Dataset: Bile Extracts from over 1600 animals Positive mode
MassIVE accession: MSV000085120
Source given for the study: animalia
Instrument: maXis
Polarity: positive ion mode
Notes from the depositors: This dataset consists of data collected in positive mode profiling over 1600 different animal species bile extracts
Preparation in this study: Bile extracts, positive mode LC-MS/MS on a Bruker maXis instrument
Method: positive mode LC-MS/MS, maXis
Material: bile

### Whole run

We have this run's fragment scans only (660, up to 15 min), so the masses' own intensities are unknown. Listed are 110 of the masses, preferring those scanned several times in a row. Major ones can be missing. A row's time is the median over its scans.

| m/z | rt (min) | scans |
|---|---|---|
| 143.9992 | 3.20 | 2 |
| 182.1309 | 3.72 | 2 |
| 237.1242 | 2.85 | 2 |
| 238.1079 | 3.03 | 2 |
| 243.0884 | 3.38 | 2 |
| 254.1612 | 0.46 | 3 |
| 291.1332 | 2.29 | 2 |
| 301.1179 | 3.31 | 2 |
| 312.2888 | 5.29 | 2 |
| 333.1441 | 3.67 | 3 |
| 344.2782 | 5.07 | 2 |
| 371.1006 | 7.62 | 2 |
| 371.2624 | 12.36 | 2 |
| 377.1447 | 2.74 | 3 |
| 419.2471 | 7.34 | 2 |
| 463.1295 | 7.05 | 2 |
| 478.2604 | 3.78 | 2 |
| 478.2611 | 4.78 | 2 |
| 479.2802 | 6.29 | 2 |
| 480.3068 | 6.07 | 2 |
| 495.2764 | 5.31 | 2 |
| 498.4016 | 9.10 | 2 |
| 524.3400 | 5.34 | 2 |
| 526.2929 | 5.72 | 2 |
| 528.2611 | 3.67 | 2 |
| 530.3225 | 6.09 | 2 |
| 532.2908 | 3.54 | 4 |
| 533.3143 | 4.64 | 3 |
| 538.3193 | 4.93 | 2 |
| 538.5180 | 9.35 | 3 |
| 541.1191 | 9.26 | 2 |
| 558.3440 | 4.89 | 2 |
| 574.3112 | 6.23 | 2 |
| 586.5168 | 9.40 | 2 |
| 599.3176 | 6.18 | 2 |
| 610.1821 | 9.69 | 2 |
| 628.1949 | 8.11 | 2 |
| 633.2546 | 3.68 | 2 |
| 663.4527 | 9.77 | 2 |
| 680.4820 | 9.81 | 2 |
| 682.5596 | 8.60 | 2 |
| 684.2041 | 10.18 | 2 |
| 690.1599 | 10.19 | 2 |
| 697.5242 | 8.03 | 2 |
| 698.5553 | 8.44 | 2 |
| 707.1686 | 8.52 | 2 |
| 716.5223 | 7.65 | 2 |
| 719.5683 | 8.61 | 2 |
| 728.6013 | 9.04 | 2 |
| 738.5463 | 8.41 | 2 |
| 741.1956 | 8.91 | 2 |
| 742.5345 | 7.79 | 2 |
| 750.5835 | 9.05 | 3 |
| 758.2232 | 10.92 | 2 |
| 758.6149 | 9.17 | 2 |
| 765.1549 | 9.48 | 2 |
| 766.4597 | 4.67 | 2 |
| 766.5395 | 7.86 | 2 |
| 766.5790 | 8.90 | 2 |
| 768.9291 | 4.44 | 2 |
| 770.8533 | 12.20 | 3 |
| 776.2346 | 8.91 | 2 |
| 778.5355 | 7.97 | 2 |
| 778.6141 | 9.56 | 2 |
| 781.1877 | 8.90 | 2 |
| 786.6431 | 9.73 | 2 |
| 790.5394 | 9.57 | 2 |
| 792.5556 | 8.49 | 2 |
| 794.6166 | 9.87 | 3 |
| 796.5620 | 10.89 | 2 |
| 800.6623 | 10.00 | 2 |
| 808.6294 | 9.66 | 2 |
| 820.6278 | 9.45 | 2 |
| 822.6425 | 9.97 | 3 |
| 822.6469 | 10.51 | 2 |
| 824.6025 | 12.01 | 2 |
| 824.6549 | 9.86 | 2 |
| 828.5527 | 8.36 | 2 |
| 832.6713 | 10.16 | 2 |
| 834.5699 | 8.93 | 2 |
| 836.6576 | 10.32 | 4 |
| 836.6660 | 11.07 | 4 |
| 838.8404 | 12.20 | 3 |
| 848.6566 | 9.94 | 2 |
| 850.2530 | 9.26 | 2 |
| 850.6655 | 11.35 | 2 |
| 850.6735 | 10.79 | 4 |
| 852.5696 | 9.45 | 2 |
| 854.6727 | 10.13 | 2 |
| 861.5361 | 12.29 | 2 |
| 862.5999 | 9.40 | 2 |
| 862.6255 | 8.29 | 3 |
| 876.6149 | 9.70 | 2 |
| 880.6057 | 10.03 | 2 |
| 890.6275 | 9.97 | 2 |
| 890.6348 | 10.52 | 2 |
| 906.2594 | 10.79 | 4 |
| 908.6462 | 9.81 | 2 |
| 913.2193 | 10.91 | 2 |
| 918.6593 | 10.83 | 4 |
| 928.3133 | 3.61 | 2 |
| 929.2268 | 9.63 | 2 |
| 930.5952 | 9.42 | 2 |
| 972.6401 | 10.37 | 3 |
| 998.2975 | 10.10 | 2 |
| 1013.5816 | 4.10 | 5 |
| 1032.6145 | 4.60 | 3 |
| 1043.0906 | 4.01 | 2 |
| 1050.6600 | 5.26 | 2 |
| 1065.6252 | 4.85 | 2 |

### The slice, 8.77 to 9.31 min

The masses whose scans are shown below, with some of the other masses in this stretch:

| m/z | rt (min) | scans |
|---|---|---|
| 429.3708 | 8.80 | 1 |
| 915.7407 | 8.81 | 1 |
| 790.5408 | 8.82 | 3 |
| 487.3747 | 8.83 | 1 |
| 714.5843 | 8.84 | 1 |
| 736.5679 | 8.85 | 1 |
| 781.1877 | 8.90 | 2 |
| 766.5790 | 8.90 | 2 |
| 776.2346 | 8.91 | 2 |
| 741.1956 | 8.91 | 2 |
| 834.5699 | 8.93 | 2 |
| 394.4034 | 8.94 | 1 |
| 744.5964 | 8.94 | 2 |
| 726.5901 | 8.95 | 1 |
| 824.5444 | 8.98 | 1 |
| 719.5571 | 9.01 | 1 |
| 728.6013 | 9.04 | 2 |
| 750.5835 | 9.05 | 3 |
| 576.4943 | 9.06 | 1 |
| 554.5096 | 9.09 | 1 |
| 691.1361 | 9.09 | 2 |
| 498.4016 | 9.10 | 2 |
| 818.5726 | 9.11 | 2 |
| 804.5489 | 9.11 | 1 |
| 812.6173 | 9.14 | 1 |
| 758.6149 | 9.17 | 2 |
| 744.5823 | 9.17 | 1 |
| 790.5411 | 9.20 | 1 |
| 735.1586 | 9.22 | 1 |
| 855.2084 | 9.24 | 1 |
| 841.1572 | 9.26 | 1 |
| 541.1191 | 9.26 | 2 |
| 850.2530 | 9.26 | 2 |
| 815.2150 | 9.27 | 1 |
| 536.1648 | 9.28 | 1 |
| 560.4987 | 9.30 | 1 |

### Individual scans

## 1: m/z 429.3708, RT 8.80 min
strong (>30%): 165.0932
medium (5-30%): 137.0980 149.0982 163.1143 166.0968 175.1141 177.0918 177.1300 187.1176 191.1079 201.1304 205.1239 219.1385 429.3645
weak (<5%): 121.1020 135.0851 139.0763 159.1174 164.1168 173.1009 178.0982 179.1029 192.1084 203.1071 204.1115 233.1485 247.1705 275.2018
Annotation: Composition C29H49O2+; not identified further. This scan alone may not settle the call. Some main peaks are unassigned, so the spectrum may be mixed.

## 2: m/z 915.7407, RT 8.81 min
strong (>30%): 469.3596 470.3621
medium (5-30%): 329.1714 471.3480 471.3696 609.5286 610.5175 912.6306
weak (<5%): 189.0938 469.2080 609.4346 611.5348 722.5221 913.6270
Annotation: Tentative composition C58H100NaO6+. This scan alone may not settle the call. Some main peaks are unassigned, so the spectrum may be mixed.

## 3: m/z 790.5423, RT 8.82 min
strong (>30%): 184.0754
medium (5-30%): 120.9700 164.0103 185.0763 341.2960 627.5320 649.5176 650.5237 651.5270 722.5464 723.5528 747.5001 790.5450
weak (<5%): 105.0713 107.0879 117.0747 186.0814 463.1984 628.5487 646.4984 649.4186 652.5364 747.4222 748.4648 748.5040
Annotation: Fragment formulas: 747.5001 C43H72O8P+, 184.0754 C12H10NO+, 164.0103 C4H7NO4P+. Tentative composition C45H77NO8P+. (p = 0.71) Class: Glycerophospholipids.

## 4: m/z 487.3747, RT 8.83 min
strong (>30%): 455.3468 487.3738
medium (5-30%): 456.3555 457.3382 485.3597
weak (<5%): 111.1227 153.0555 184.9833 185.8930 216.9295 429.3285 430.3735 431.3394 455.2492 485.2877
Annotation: Tentative composition C31H51O4+. This scan alone may not settle the call.

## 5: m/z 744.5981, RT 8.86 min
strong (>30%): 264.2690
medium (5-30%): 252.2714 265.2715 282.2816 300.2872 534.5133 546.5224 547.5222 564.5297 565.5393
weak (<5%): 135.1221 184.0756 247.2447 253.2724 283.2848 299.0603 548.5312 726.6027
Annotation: Ion C42H82NO9+, likely [M+H]+ of C42H81NO9; structure open. This scan alone may not settle the call. (p = 0.78)

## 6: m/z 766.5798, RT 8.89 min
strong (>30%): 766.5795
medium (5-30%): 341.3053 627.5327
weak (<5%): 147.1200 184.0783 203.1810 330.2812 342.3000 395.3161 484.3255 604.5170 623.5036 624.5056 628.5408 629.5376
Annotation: Comes out with scan 5, and together they fit one molecule, C42H81NO9, as [M+H]+ there and [M+Na]+ here. Likely the lipid HexCer 36:1;O3 (C42H81NO9, [M+Na]+). Another ion of the same compound would help confirm this. (p = 0.73)

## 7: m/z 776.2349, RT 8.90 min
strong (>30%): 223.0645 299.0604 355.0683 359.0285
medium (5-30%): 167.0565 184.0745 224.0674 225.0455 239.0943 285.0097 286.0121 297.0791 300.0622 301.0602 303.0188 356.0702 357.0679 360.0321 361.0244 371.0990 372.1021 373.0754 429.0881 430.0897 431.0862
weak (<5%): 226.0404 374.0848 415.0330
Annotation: Likely siloxane background ion. (p = 0.95)

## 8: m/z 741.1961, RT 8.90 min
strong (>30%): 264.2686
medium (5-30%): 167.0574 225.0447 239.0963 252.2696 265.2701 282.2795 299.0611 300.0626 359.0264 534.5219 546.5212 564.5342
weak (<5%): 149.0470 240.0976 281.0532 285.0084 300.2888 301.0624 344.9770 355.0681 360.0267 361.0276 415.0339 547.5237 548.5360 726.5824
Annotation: Likely siloxane background ion. This scan alone may not settle the call. (p = 0.93)

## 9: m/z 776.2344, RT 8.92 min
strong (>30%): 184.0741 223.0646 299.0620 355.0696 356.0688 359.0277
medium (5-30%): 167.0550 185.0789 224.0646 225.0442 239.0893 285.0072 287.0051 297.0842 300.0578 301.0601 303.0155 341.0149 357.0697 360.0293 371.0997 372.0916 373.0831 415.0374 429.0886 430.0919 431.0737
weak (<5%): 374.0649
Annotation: Likely siloxane background ion. (p = 0.95)

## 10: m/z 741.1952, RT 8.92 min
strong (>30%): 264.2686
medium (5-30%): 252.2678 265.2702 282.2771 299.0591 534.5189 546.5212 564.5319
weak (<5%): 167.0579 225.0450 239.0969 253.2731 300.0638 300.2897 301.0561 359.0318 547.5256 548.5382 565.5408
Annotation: Likely siloxane background ion. This scan alone may not settle the call. (p = 0.93)

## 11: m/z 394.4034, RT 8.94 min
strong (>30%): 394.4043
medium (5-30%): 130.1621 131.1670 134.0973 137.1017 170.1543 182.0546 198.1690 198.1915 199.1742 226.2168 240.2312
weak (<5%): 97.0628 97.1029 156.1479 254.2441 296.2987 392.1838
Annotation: Composition C26H52NO+; not identified further. This scan alone may not settle the call.

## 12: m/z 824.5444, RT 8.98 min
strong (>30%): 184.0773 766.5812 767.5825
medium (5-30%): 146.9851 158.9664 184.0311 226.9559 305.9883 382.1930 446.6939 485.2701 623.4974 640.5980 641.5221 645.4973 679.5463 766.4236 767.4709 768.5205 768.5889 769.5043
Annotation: Tentative composition C45H79NO10P+. This scan alone may not settle the call.

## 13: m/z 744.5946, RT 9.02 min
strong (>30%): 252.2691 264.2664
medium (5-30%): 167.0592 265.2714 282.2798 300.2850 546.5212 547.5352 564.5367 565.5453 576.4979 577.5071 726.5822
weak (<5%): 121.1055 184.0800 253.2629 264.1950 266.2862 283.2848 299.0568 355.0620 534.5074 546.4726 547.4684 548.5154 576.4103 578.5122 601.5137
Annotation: Comes out with scan 6, and together they fit one molecule, C42H81NO9, as [M+Na]+ there and [M+H]+ here. Peaks explained: 546.5212 C36H68NO2+, 282.2798 C18H36NO+, 264.2664 C18H34N+, 252.2691 C17H34N+. A weak lead: HexCer 36:1;O3, C42H81NO9, [M+H]+. (p = 0.57)

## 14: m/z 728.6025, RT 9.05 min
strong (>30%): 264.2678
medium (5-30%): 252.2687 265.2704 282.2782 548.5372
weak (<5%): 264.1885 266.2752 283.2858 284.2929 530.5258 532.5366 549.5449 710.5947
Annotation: Peaks explained: 282.2782 C18H36NO+, 264.2678 C18H34N+, 252.2687 C17H34N+. Level 3: HexCer 18:1;O2/18:0 | C42H81NO8 | [M+H]+. Double-bond positions are not determined.

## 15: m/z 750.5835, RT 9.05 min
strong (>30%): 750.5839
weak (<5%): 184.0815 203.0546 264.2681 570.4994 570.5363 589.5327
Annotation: Appears at about the same time as scan 14, and together they fit one molecule, C42H81NO8, as [M+H]+ there and [M+Na]+ here. The ion is then C42H81NNaO8+.

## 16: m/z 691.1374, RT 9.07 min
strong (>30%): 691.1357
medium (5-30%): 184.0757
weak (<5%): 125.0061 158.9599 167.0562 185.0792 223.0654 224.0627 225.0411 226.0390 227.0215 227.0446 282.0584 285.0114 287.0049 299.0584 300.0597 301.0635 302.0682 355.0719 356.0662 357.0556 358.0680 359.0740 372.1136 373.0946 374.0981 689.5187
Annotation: Likely inorganic or metal-containing ion. This scan alone may not settle the call. (p = 0.65)

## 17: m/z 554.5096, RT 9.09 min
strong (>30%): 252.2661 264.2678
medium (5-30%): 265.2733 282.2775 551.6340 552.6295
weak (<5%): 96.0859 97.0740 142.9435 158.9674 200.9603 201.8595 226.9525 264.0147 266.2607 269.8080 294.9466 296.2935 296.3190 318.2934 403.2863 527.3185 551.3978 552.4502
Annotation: Tentative composition C34H68NO4+. Another ion of the same compound would help confirm this. (p = 0.58)

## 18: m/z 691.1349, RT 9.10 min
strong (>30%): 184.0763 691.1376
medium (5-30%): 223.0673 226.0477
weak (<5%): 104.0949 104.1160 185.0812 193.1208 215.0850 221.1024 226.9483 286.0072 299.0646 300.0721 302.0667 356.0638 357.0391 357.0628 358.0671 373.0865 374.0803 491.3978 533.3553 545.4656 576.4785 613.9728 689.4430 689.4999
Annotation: Likely inorganic or metal-containing ion. This scan alone may not settle the call. (p = 0.74)

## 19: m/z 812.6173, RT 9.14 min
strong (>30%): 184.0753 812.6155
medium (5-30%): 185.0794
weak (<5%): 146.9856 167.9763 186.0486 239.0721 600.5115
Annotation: Ion C46H87NO8P+, likely [M+H]+ of C46H86NO8P; structure open. (p = 0.76) Class: Glycerophospholipids.

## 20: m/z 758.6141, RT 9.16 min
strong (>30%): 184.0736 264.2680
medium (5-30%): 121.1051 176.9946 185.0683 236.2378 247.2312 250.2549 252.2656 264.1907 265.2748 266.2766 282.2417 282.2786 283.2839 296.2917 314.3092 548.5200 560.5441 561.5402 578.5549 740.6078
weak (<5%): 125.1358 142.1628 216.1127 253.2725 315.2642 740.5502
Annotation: No confident formula. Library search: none. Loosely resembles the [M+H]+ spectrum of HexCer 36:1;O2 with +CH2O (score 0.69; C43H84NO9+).

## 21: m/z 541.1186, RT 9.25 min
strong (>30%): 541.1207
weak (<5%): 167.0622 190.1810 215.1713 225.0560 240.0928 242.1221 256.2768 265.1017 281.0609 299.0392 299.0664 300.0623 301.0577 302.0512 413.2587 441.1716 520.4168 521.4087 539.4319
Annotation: Likely siloxane background ion. This scan alone may not settle the call. (p = 0.93)

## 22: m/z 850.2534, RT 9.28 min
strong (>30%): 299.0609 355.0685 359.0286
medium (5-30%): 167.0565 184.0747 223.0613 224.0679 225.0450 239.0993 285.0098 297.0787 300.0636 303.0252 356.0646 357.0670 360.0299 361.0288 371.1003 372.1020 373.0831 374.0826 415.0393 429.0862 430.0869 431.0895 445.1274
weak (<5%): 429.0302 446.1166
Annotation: Likely siloxane background ion. (p = 0.95)

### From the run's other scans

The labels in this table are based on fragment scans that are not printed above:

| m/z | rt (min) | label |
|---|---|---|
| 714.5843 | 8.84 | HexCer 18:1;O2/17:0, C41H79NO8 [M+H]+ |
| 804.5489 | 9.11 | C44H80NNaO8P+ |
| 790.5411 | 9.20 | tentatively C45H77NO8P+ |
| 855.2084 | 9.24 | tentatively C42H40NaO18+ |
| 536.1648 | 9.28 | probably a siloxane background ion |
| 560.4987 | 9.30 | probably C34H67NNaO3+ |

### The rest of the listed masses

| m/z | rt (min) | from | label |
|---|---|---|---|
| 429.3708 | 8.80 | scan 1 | probably C29H49O2+ (the spectrum may be mixed) |
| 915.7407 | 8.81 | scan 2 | tentatively C58H100NaO6+ (the spectrum may be mixed) |
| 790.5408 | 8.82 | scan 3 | tentatively C45H77NO8P+ |
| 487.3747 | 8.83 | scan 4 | tentatively C31H51O4+ |
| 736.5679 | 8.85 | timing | probably [M+Na]+ of the molecule that gives 714.5843 (HexCer 18:1;O2/17:0) |
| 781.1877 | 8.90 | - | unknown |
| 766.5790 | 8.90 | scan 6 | likely HexCer 36:1;O3, C42H81NO9 [M+Na]+ |
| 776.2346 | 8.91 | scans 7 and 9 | probably a siloxane background ion |
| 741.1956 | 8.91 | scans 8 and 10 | probably a siloxane background ion |
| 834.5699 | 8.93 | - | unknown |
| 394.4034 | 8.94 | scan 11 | probably C26H52NO+ |
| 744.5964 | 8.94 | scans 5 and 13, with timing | probably [M+H]+ of the molecule that gives 766.5790 (likely HexCer 36:1;O3) |
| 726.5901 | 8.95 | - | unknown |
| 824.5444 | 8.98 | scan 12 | tentatively C45H79NO10P+ |
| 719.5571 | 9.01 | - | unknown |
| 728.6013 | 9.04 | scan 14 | HexCer 18:1;O2/18:0, C42H81NO8 [M+H]+ |
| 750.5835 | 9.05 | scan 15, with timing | probably [M+Na]+ of the molecule that gives 728.6013 (HexCer 18:1;O2/18:0) |
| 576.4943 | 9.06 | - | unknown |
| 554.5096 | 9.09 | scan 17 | tentatively C34H68NO4+ |
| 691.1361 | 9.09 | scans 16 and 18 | probably an inorganic or metal-containing ion |
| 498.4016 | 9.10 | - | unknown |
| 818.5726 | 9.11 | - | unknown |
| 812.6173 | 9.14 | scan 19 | probably C46H86NO8P [M+H]+ |
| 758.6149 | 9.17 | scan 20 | unknown |
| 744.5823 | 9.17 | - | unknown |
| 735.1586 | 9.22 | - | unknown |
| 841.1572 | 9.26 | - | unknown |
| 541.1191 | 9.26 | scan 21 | probably a siloxane background ion |
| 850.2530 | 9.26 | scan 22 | probably a siloxane background ion |
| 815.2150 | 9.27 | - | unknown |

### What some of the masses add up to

- At 8.84 min, 2 masses probably come from one molecule, HexCer 18:1;O2/17:0 (C41H79NO8): 714.5843 [M+H]+ and 736.5679 [M+Na]+.
- At 8.90 min, 2 masses probably come from one molecule, likely HexCer 36:1;O3 (C42H81NO9): 766.5790 [M+Na]+ and 744.5964 [M+H]+.
- At 9.04 min, 2 masses probably come from one molecule, HexCer 18:1;O2/18:0 (C42H81NO8): 728.6013 [M+H]+ and 750.5835 [M+Na]+.